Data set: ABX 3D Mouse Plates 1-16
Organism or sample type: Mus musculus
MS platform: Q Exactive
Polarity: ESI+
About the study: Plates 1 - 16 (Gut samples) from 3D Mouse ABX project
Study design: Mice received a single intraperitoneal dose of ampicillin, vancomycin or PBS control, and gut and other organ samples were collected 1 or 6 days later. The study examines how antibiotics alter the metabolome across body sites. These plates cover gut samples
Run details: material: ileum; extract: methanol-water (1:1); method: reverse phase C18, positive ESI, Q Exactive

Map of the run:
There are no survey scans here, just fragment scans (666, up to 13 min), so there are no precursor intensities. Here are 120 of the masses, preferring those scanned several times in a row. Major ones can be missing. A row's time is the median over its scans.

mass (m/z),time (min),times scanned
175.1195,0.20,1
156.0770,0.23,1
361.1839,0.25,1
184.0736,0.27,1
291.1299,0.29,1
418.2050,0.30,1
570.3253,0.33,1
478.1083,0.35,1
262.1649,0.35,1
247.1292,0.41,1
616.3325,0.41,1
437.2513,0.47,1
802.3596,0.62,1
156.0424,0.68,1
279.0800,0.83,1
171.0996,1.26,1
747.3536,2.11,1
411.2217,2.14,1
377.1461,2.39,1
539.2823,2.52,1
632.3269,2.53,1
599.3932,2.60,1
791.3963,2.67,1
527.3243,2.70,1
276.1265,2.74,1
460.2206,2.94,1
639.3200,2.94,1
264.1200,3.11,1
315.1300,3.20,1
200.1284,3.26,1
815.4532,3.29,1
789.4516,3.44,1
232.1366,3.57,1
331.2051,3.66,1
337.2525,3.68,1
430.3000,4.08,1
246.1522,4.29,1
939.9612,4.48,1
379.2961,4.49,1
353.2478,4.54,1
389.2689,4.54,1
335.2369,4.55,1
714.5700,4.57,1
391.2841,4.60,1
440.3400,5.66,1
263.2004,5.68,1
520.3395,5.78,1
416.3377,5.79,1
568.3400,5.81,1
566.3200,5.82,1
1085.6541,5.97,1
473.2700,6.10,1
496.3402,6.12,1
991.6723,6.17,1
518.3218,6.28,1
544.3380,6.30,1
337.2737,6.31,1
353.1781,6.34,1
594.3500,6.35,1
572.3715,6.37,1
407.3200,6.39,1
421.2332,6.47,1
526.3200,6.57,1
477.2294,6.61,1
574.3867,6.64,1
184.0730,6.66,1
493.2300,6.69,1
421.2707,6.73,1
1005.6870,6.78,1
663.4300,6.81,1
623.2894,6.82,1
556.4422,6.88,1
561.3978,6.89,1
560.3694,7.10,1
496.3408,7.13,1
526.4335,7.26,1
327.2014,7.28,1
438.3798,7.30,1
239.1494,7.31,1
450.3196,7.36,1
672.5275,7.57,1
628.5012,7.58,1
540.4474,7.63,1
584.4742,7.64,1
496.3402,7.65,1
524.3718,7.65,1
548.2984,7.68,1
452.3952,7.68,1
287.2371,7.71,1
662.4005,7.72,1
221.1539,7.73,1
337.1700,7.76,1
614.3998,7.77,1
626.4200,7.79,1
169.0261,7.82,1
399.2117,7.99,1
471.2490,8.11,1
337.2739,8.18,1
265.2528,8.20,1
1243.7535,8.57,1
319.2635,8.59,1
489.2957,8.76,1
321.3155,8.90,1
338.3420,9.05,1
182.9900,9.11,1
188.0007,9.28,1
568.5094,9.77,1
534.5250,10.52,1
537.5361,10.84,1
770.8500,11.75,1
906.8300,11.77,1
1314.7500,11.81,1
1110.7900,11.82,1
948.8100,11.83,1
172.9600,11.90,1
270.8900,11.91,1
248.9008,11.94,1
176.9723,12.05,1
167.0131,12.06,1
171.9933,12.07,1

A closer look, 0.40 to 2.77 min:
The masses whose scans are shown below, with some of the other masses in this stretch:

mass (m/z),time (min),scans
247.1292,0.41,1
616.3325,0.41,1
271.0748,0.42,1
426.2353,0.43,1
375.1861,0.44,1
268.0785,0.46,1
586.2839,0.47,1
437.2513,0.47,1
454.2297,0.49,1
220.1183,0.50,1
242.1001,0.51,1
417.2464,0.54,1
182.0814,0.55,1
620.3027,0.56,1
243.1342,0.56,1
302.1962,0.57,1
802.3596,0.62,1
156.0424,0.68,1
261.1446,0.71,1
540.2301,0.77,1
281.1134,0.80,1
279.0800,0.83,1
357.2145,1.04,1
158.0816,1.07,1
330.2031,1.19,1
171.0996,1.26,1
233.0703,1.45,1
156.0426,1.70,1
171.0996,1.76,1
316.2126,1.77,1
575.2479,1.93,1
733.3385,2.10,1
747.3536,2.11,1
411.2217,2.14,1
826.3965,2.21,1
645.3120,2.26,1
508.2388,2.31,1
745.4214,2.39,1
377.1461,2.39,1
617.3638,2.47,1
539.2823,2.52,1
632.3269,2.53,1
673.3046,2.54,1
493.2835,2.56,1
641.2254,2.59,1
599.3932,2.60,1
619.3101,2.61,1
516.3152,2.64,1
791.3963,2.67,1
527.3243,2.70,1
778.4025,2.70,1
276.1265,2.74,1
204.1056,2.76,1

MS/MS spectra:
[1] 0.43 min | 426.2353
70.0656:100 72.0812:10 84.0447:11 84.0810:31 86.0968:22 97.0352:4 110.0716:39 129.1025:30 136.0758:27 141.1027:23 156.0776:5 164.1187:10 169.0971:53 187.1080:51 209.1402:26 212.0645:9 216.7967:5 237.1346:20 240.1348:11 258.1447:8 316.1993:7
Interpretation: Best ion formula, uncertain: C19H32N5O6+. (p = 0.51).
Assigned peaks:
  316.1993 C13H26N5O4+
  258.1447 C11H20N3O4+
  240.1348 C11H18N3O3+
  209.1402 C10H17N4O+
  187.1080 C8H15N2O3+
  169.0971 C8H13N2O2+
  164.1187 C9H14N3+
  156.0776 C6H10N3O2+
  141.1027 C7H13N2O+
  136.0758 C8H10NO+
  129.1025 C6H13N2O+
  110.0716 C5H8N3+
  86.0968 C5H12N+
  84.0810 C5H10N+
  84.0447 C4H6NO+
  72.0812 C4H10N+
  70.0656 C4H8N+

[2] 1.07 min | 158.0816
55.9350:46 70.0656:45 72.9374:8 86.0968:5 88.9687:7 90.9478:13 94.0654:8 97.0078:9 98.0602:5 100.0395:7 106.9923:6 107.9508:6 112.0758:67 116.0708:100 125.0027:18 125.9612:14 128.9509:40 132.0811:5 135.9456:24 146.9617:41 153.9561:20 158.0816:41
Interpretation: [M+H]+ of C7H11NO3; best candidate, uncertain: N-acetylproline, CC(=O)N1CCCC1C(=O)O.

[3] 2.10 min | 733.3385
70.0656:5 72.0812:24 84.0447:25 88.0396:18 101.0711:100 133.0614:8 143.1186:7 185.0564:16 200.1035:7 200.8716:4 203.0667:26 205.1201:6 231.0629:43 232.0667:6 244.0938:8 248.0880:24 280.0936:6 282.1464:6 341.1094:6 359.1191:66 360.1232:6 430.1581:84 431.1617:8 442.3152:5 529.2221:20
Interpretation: Best ion formula, uncertain: C29H49N8O14+. (p = 0.66).
Assigned peaks:
  529.2221 C16H33N8O12+
  442.3152 C20H40N7O4+
  248.0880 C8H14N3O6+
  231.0629 C9H7N6O2+
  205.1201 C9H13N6+
  203.0667 C7H11N2O5+
  200.1035 C8H14N3O3+
  143.1186 C7H15N2O+
  133.0614 C4H9N2O3+
  101.0711 C4H9N2O+
  88.0396 C3H6NO2+
  84.0447 C4H6NO+
  72.0812 C4H10N+
  70.0656 C4H8N+

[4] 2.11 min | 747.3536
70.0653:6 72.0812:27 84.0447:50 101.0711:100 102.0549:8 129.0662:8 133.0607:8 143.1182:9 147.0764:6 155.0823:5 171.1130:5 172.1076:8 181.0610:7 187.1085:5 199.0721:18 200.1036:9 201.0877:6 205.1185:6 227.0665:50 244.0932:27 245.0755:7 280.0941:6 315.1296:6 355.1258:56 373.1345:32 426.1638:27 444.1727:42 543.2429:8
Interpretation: Ion C30H51N8O14+, likely [M+H]+ of C30H50N8O14; structure open. (p = 0.71).
Assigned peaks:
  426.1638 C17H24N5O8+
  244.0932 C9H14N3O5+
  227.0665 C9H11N2O5+
  205.1185 C8H17N2O4+
  201.0877 C8H13N2O4+
  200.1036 C8H14N3O3+
  187.1085 C8H15N2O3+
  181.0610 C8H9N2O3+
  172.1076 C7H14N3O2+
  171.1130 C8H15N2O2+
  155.0823 C7H11N2O2+
  147.0764 C5H11N2O3+
  143.1182 C7H15N2O+
  133.0607 C4H9N2O3+
  129.0662 C5H9N2O2+
  102.0549 C4H8NO2+
  101.0711 C4H9N2O+
  84.0447 C4H6NO+
  72.0812 C4H10N+
  70.0653 C4H8N+

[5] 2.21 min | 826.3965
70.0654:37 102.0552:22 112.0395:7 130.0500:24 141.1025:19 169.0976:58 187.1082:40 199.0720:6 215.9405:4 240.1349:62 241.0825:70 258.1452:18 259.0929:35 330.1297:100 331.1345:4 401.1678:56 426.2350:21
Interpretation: Best ion formula, uncertain: C35H56N9O14+. (p = 0.84).
Assigned peaks:
  259.0929 C10H15N2O6+
  258.1452 C11H20N3O4+
  241.0825 C10H13N2O5+
  240.1349 C11H18N3O3+
  187.1082 C8H15N2O3+
  169.0976 C8H13N2O2+
  141.1025 C7H13N2O+
  130.0500 C5H8NO3+
  112.0395 C5H6NO2+
  102.0552 C4H8NO2+
  70.0654 C4H8N+

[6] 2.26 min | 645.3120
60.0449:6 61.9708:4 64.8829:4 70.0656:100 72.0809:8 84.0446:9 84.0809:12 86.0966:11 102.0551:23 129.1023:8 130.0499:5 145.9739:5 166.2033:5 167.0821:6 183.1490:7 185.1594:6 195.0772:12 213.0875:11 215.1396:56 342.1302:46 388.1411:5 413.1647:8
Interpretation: Ion C27H45N6O12+, likely [M+H]+ of C27H44N6O12; structure open. (p = 0.89). Likely class: Polypeptides.
Assigned peaks:
  342.1302 C14H20N3O7+
  215.1396 C10H19N2O3+
  213.0875 C9H13N2O4+
  195.0772 C9H11N2O3+
  183.1490 C10H19N2O+
  167.0821 C8H11N2O2+
  130.0499 C5H8NO3+
  129.1023 C6H13N2O+
  102.0551 C4H8NO2+
  86.0966 C5H12N+
  84.0809 C5H10N+
  84.0446 C4H6NO+
  72.0809 C4H10N+
  70.0656 C4H8N+
  60.0449 C2H6NO+

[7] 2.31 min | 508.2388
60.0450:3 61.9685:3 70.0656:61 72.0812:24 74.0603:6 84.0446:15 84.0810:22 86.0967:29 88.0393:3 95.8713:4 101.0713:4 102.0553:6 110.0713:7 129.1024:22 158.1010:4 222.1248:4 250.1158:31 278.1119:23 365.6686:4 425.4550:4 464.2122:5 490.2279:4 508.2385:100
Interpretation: By mass alone: 129.1024 C6H13N2O+, 110.0713 C5H8N3+, 102.0553 C4H8NO2+, 101.0713 C4H9N2O+, 88.0393 C3H6NO2+, 86.0967 C5H12N+, 84.0810 C5H10N+, 84.0446 C4H6NO+, 74.0603 C3H8NO+, 72.0812 C4H10N+, 70.0656 C4H8N+, 60.0450 C2H6NO+.

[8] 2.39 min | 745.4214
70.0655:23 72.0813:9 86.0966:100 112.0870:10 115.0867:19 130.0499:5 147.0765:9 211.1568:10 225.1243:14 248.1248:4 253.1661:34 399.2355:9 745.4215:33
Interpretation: Best ion formula, uncertain: C31H57N10O11+. (p = 0.57).
Assigned peaks:
  745.4215 C31H57N10O11+ precursor
  248.1248 C9H18N3O5+
  225.1243 C11H17N2O3+
  147.0765 C5H11N2O3+
  130.0499 C5H8NO3+
  115.0867 C5H11N2O+
  112.0870 C5H10N3+
  86.0966 C5H12N+
  72.0813 C4H10N+
  70.0655 C4H8N+

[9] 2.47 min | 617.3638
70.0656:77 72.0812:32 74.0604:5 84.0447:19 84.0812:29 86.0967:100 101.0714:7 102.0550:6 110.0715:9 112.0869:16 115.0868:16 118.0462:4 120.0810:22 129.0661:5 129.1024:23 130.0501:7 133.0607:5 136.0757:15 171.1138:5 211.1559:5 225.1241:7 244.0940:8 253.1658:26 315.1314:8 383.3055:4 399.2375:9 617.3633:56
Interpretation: Ion C26H49N8O9+, likely [M+H]+ of C26H48N8O9; structure open. (p = 0.74).
Assigned peaks:
  617.3633 C26H49N8O9+ precursor
  225.1241 C11H17N2O3+
  211.1559 C10H19N4O+
  171.1138 C8H15N2O2+
  136.0757 C8H10NO+
  133.0607 C4H9N2O3+
  130.0501 C5H8NO3+
  129.1024 C6H13N2O+
  129.0661 C5H9N2O2+
  120.0810 C8H10N+
  115.0868 C5H11N2O+
  112.0869 C5H10N3+
  110.0715 C5H8N3+
  102.0550 C4H8NO2+
  101.0714 C4H9N2O+
  86.0967 C5H12N+
  84.0812 C5H10N+
  84.0447 C4H6NO+
  74.0604 C3H8NO+
  72.0812 C4H10N+
  70.0656 C4H8N+

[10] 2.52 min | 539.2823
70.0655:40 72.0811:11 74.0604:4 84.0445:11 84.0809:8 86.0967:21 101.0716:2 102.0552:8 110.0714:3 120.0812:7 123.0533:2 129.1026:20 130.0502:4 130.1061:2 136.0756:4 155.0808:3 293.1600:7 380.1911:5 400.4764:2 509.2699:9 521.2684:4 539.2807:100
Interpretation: Best ion formula, uncertain: C24H39N6O8+. This ion alone may not settle the call. (p = 0.63).
Assigned peaks:
  539.2807 C24H39N6O8+ precursor
  293.1600 C13H25O7+
  136.0756 C8H10NO+
  130.0502 C5H8NO3+
  129.1026 C6H13N2O+
  120.0812 C8H10N+
  110.0714 C5H8N3+
  102.0552 C4H8NO2+
  101.0716 C4H9N2O+
  86.0967 C5H12N+
  84.0809 C5H10N+
  84.0445 C4H6NO+
  74.0604 C3H8NO+
  72.0811 C4H10N+
  70.0655 C4H8N+

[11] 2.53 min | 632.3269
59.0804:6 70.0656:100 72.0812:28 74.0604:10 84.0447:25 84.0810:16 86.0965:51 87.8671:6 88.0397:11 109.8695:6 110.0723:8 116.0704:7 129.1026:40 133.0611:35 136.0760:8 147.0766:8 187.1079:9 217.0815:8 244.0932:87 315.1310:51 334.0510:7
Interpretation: Best ion formula, uncertain: C26H46N7O11+. (p = 0.58).
Assigned peaks:
  315.1310 C12H19N4O6+
  244.0932 C9H14N3O5+
  217.0815 C8H13N2O5+
  187.1079 C8H15N2O3+
  147.0766 C5H11N2O3+
  136.0760 C8H10NO+
  133.0611 C4H9N2O3+
  129.1026 C6H13N2O+
  116.0704 C5H10NO2+
  110.0723 C5H8N3+
  88.0397 C3H6NO2+
  86.0965 C5H12N+
  84.0810 C5H10N+
  84.0447 C4H6NO+
  74.0604 C3H8NO+
  72.0812 C4H10N+
  70.0656 C4H8N+

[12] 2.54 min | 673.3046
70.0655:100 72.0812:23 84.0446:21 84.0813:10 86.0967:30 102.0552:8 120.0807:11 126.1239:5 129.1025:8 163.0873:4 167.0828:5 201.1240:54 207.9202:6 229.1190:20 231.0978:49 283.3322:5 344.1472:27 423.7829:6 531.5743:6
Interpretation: Candidate ion formulas, none certain: C28H45N6O13+ 0.09. By mass alone: 129.1025 C6H13N2O+, 120.0807 C8H10N+, 102.0552 C4H8NO2+, 86.0967 C5H12N+, 84.0813 C5H10N+, 84.0446 C4H6NO+, 72.0812 C4H10N+, 70.0655 C4H8N+.

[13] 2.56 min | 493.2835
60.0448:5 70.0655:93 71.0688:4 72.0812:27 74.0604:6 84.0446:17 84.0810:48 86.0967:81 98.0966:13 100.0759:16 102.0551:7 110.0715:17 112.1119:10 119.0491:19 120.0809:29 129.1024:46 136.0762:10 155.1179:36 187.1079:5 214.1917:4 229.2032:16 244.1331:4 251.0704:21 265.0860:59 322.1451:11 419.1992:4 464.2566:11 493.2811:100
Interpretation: Best ion formula, uncertain: C28H37N4O4+. (p = 0.50).
Structure candidates for C28H36N4O4 [M+H]+, most likely first:
  O=C1C2c3cc(ccc3OC2c2ccc(O)cc2)C2CC(O)=NCCCN1CCCCNCCCN2, p=0.21
  other, p=0.79
Assigned peaks:
  493.2811 C28H37N4O4+ precursor
  464.2566 C27H34N3O4+ (loss of CH3N)
  322.1451 C20H20NO3+
  265.0860 C17H13O3+
  251.0704 C16H11O3+
  244.1331 C15H18NO2+
  229.2032 C11H25N4O+
  214.1917 C11H24N3O+
  187.1079 C8H15N2O3+
  155.1179 C8H15N2O+
  136.0762 C8H10NO+
  129.1024 C6H13N2O+
  120.0809 C8H10N+
  119.0491 C8H7O+
  112.1119 C7H14N+
  110.0715 C5H8N3+
  102.0551 C4H8NO2+
  100.0759 C5H10NO+
  98.0966 C6H12N+
  86.0967 C5H12N+
  84.0810 C5H10N+
  84.0446 C4H6NO+
  74.0604 C3H8NO+
  72.0812 C4H10N+
  70.0655 C4H8N+
  60.0448 C2H6NO+

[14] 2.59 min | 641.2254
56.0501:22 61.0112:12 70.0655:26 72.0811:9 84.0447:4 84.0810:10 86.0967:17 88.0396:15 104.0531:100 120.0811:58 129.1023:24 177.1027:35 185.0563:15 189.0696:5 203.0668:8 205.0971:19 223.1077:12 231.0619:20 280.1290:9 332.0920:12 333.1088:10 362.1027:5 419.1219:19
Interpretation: Ion C26H37N6O11S+, likely [M+H]+ of C26H36N6O11S; structure open. (p = 0.86).
Structure candidates for C26H36N6O11S [M+H]+, most likely first:
  CSCCC(NC(=O)C(CC(=O)O)NC(=O)C(N)CC(=O)O)C(=O)NCC(=O)NC(Cc1ccccc1)C(=O)NCC(=O)O (in silico), p=0.17
  other, p=0.83
Assigned peaks:
  362.1027 C13H20N3O7S+
  280.1290 C13H18N3O4+
  231.0619 C8H11N2O6+
  223.1077 C11H15N2O3+
  205.0971 C11H13N2O2+
  203.0668 C7H11N2O5+
  185.0563 C7H9N2O4+
  177.1027 C10H13N2O+
  129.1023 C6H13N2O+
  120.0811 C8H10N+
  104.0531 C4H10NS+
  88.0396 C3H6NO2+
  86.0967 C5H12N+
  84.0810 C5H10N+
  84.0447 C4H6NO+
  72.0811 C4H10N+
  70.0655 C4H8N+
  61.0112 C2H5S+
  56.0501 C3H6N+

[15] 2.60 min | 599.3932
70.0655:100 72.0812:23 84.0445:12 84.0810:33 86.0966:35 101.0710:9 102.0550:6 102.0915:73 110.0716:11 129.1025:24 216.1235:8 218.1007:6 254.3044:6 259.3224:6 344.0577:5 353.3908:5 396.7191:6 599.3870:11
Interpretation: By mass alone: 129.1025 C6H13N2O+, 110.0716 C5H8N3+, 102.0915 C5H12NO+, 102.0550 C4H8NO2+, 101.0710 C4H9N2O+, 86.0966 C5H12N+, 84.0810 C5H10N+, 84.0445 C4H6NO+, 72.0812 C4H10N+, 70.0655 C4H8N+.

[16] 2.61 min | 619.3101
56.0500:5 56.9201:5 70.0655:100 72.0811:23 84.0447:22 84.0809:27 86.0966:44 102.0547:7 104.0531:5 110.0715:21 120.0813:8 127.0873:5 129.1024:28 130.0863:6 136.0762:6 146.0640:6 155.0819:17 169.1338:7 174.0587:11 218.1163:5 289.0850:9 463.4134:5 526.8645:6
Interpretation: By mass alone: 169.1338 C9H17N2O+, 155.0819 C7H11N2O2+, 136.0762 C8H10NO+, 130.0863 C6H12NO2+, 129.1024 C6H13N2O+, 127.0873 C6H11N2O+, 120.0813 C8H10N+, 110.0715 C5H8N3+, 102.0547 C4H8NO2+, 86.0966 C5H12N+, 84.0809 C5H10N+, 84.0447 C4H6NO+, 72.0811 C4H10N+, 70.0655 C4H8N+.

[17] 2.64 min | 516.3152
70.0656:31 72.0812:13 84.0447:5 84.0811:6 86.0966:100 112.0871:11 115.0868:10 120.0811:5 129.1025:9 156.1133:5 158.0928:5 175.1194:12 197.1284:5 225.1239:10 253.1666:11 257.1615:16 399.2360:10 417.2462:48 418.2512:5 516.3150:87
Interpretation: Ion C22H42N7O7+, likely [M+H]+ of C22H41N7O7; structure open. (p = 0.83).
Assigned peaks:
  516.3150 C22H42N7O7+ precursor
  417.2462 C17H33N6O6+ (loss of C5H9NO)
  399.2360 C17H31N6O5+
  257.1615 C11H21N4O3+
  253.1666 C12H21N4O2+
  225.1239 C11H17N2O3+
  197.1284 C10H17N2O2+
  175.1194 C6H15N4O2+
  158.0928 C6H12N3O2+
  156.1133 C7H14N3O+
  129.1025 C6H13N2O+
  120.0811 C8H10N+
  115.0868 C5H11N2O+
  112.0871 C5H10N3+
  86.0966 C5H12N+
  84.0811 C5H10N+
  84.0447 C4H6NO+
  72.0812 C4H10N+
  70.0656 C4H8N+

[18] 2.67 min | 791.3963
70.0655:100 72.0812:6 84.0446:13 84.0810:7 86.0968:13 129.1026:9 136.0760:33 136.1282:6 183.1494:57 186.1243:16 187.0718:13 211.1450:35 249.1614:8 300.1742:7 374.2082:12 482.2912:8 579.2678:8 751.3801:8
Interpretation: Ion C36H55N8O12+, likely [M+H]+ of C36H54N8O12; structure open. (p = 0.78). Likely class: Polypeptides.
Assigned peaks:
  579.2678 C27H39N4O10+
  482.2912 C29H40NO5+
  300.1742 C22H22N+
  211.1450 C11H19N2O2+
  187.0718 C7H11N2O4+
  186.1243 C8H16N3O2+
  183.1494 C10H19N2O+
  136.0760 C8H10NO+
  129.1026 C6H13N2O+
  86.0968 C5H12N+
  84.0810 C5H10N+
  84.0446 C4H6NO+
  72.0812 C4H10N+
  70.0655 C4H8N+

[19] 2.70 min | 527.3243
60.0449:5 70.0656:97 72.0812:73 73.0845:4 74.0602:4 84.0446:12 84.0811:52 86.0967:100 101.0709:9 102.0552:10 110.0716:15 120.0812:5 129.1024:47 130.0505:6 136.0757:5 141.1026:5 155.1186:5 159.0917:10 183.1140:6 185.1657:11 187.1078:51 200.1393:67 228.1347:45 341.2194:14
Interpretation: By mass alone: 159.0917 C10H11N2+, 136.0757 C8H10NO+, 130.0505 C5H8NO3+, 129.1024 C6H13N2O+, 120.0812 C8H10N+, 110.0716 C5H8N3+, 102.0552 C4H8NO2+, 101.0709 C4H9N2O+, 86.0967 C5H12N+, 84.0811 C5H10N+, 84.0446 C4H6NO+, 72.0812 C4H10N+, 70.0656 C4H8N+, 60.0449 C2H6NO+.

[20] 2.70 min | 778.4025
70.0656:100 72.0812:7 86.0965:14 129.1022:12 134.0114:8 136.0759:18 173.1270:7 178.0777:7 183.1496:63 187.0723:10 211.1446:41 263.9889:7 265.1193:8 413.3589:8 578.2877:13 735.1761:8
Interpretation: Best ion formula, uncertain: C36H56N7O12+. (p = 0.66).
Assigned peaks:
  413.3589 C21H45N6O2+
  211.1446 C11H19N2O2+
  183.1496 C10H19N2O+
  136.0759 C8H10NO+
  129.1022 C6H13N2O+
  86.0965 C5H12N+
  72.0812 C4H10N+
  70.0656 C4H8N+

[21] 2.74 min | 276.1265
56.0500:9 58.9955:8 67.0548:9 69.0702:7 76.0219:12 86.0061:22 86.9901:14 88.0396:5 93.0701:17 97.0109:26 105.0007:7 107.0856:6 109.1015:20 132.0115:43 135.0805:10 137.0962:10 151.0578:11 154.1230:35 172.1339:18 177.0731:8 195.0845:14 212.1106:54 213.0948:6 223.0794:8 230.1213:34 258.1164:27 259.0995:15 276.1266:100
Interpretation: [M+H]+ of C12H21NO4S; best candidate, uncertain: 2-(7-carboxyheptyl)-1,3-thiazolidine-4-carboxylic acid, O=C(O)CCCCCCCC1NC(C(=O)O)CS1. (p = 0.68). Likely class: Carboxylic acids and derivatives.
Structure candidates for C12H21NO4S [M+H]+, most likely first:
  2-(7-carboxyheptyl)-1,3-thiazolidine-4-carboxylic acid, O=C(O)CCCCCCCC1NC(C(=O)O)CS1, p=0.68
  other, p=0.32
Assigned peaks:
  276.1266 C12H22NO4S+ precursor
  259.0995 C12H19O4S+ (loss of NH3)
  258.1164 C12H20NO3S+ (loss of H2O)
  230.1213 C11H20NO2S+ (loss of CH2O2)
  223.0794 C12H15O2S+ (loss of 2 H2O + NH3)
  213.0948 C11H17O2S+ (loss of CH5NO2)
  212.1106 C11H18NOS+ (loss of CH2O2 + H2O)
  195.0845 C11H15OS+
  177.0731 C11H13S+
  172.1339 C9H18NO2+
  154.1230 C9H16NO+
  151.0578 C9H11S+
  137.0962 C9H13O+
  135.0805 C9H11O+
  132.0115 C4H6NO2S+
  109.1015 C8H13+
  107.0856 C8H11+
  105.0007 C3H5O2S+
  97.0109 C5H5S+
  93.0701 C7H9+
  88.0396 C3H6NO2+
  86.9901 C3H3OS+
  86.0061 C3H4NS+
  76.0219 C2H6NS+
  69.0702 C5H9+
  67.0548 C5H7+
  58.9955 C2H3S+
  56.0500 C3H6N+

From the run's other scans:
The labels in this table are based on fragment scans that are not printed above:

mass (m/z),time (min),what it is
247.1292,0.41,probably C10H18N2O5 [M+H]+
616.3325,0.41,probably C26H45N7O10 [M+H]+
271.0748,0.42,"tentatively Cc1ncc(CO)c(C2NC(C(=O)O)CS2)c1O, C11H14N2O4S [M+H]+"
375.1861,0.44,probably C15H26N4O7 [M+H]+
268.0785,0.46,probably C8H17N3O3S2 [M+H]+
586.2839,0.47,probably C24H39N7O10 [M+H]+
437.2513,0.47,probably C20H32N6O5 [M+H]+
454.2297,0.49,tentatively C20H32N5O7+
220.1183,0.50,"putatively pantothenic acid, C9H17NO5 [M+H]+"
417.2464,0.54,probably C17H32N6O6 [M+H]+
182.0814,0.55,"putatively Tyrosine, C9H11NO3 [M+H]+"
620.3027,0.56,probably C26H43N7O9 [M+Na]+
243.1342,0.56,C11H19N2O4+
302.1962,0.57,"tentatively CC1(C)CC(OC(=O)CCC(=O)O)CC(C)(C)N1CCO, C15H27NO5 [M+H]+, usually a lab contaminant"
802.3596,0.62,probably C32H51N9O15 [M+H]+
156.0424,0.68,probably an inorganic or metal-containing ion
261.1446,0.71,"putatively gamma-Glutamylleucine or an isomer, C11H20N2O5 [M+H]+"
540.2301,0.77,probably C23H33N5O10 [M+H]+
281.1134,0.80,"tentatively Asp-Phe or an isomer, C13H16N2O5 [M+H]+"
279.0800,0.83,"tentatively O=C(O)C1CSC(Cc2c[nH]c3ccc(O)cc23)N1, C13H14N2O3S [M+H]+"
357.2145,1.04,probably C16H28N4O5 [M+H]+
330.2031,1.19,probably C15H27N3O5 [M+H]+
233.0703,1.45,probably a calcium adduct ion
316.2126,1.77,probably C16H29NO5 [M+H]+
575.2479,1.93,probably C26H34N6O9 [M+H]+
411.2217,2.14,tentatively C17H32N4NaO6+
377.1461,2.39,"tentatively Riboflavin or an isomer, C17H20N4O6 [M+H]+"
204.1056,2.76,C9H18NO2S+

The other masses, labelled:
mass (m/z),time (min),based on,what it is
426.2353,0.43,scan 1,tentatively C19H32N5O6+
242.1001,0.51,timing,probably [M+Na]+ of the molecule that gives 220.1183 (putatively pantothenic acid)
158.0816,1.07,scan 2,"tentatively N-acetylproline, C7H11NO3 [M+H]+"
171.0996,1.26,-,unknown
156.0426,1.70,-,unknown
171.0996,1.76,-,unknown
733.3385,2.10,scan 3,tentatively C29H49N8O14+
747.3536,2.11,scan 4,probably C30H50N8O14 [M+H]+
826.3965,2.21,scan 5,tentatively C35H56N9O14+
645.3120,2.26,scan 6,probably C27H44N6O12 [M+H]+
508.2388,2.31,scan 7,unknown
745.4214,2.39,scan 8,tentatively C31H57N10O11+
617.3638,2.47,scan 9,probably C26H48N8O9 [M+H]+
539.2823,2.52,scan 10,tentatively C24H39N6O8+
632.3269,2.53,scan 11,tentatively C26H46N7O11+
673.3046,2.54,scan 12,unknown
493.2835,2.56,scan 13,tentatively C28H37N4O4+
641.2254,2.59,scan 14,probably C26H36N6O11S [M+H]+
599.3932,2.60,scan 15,unknown
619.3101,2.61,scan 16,unknown
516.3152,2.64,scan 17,probably C22H41N7O7 [M+H]+
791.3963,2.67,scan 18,probably C36H54N8O12 [M+H]+
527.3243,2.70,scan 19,unknown
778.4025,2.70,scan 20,tentatively C36H56N7O12+
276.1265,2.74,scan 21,"tentatively 2-(7-carboxyheptyl)-1,3-thiazolidine-4-carboxylic acid, C12H21NO4S [M+H]+"

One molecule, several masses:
- At 0.50 min, 2 masses probably come from one molecule, putatively pantothenic acid (C9H17NO5): 220.1183 [M+H]+ and 242.1001 [M+Na]+.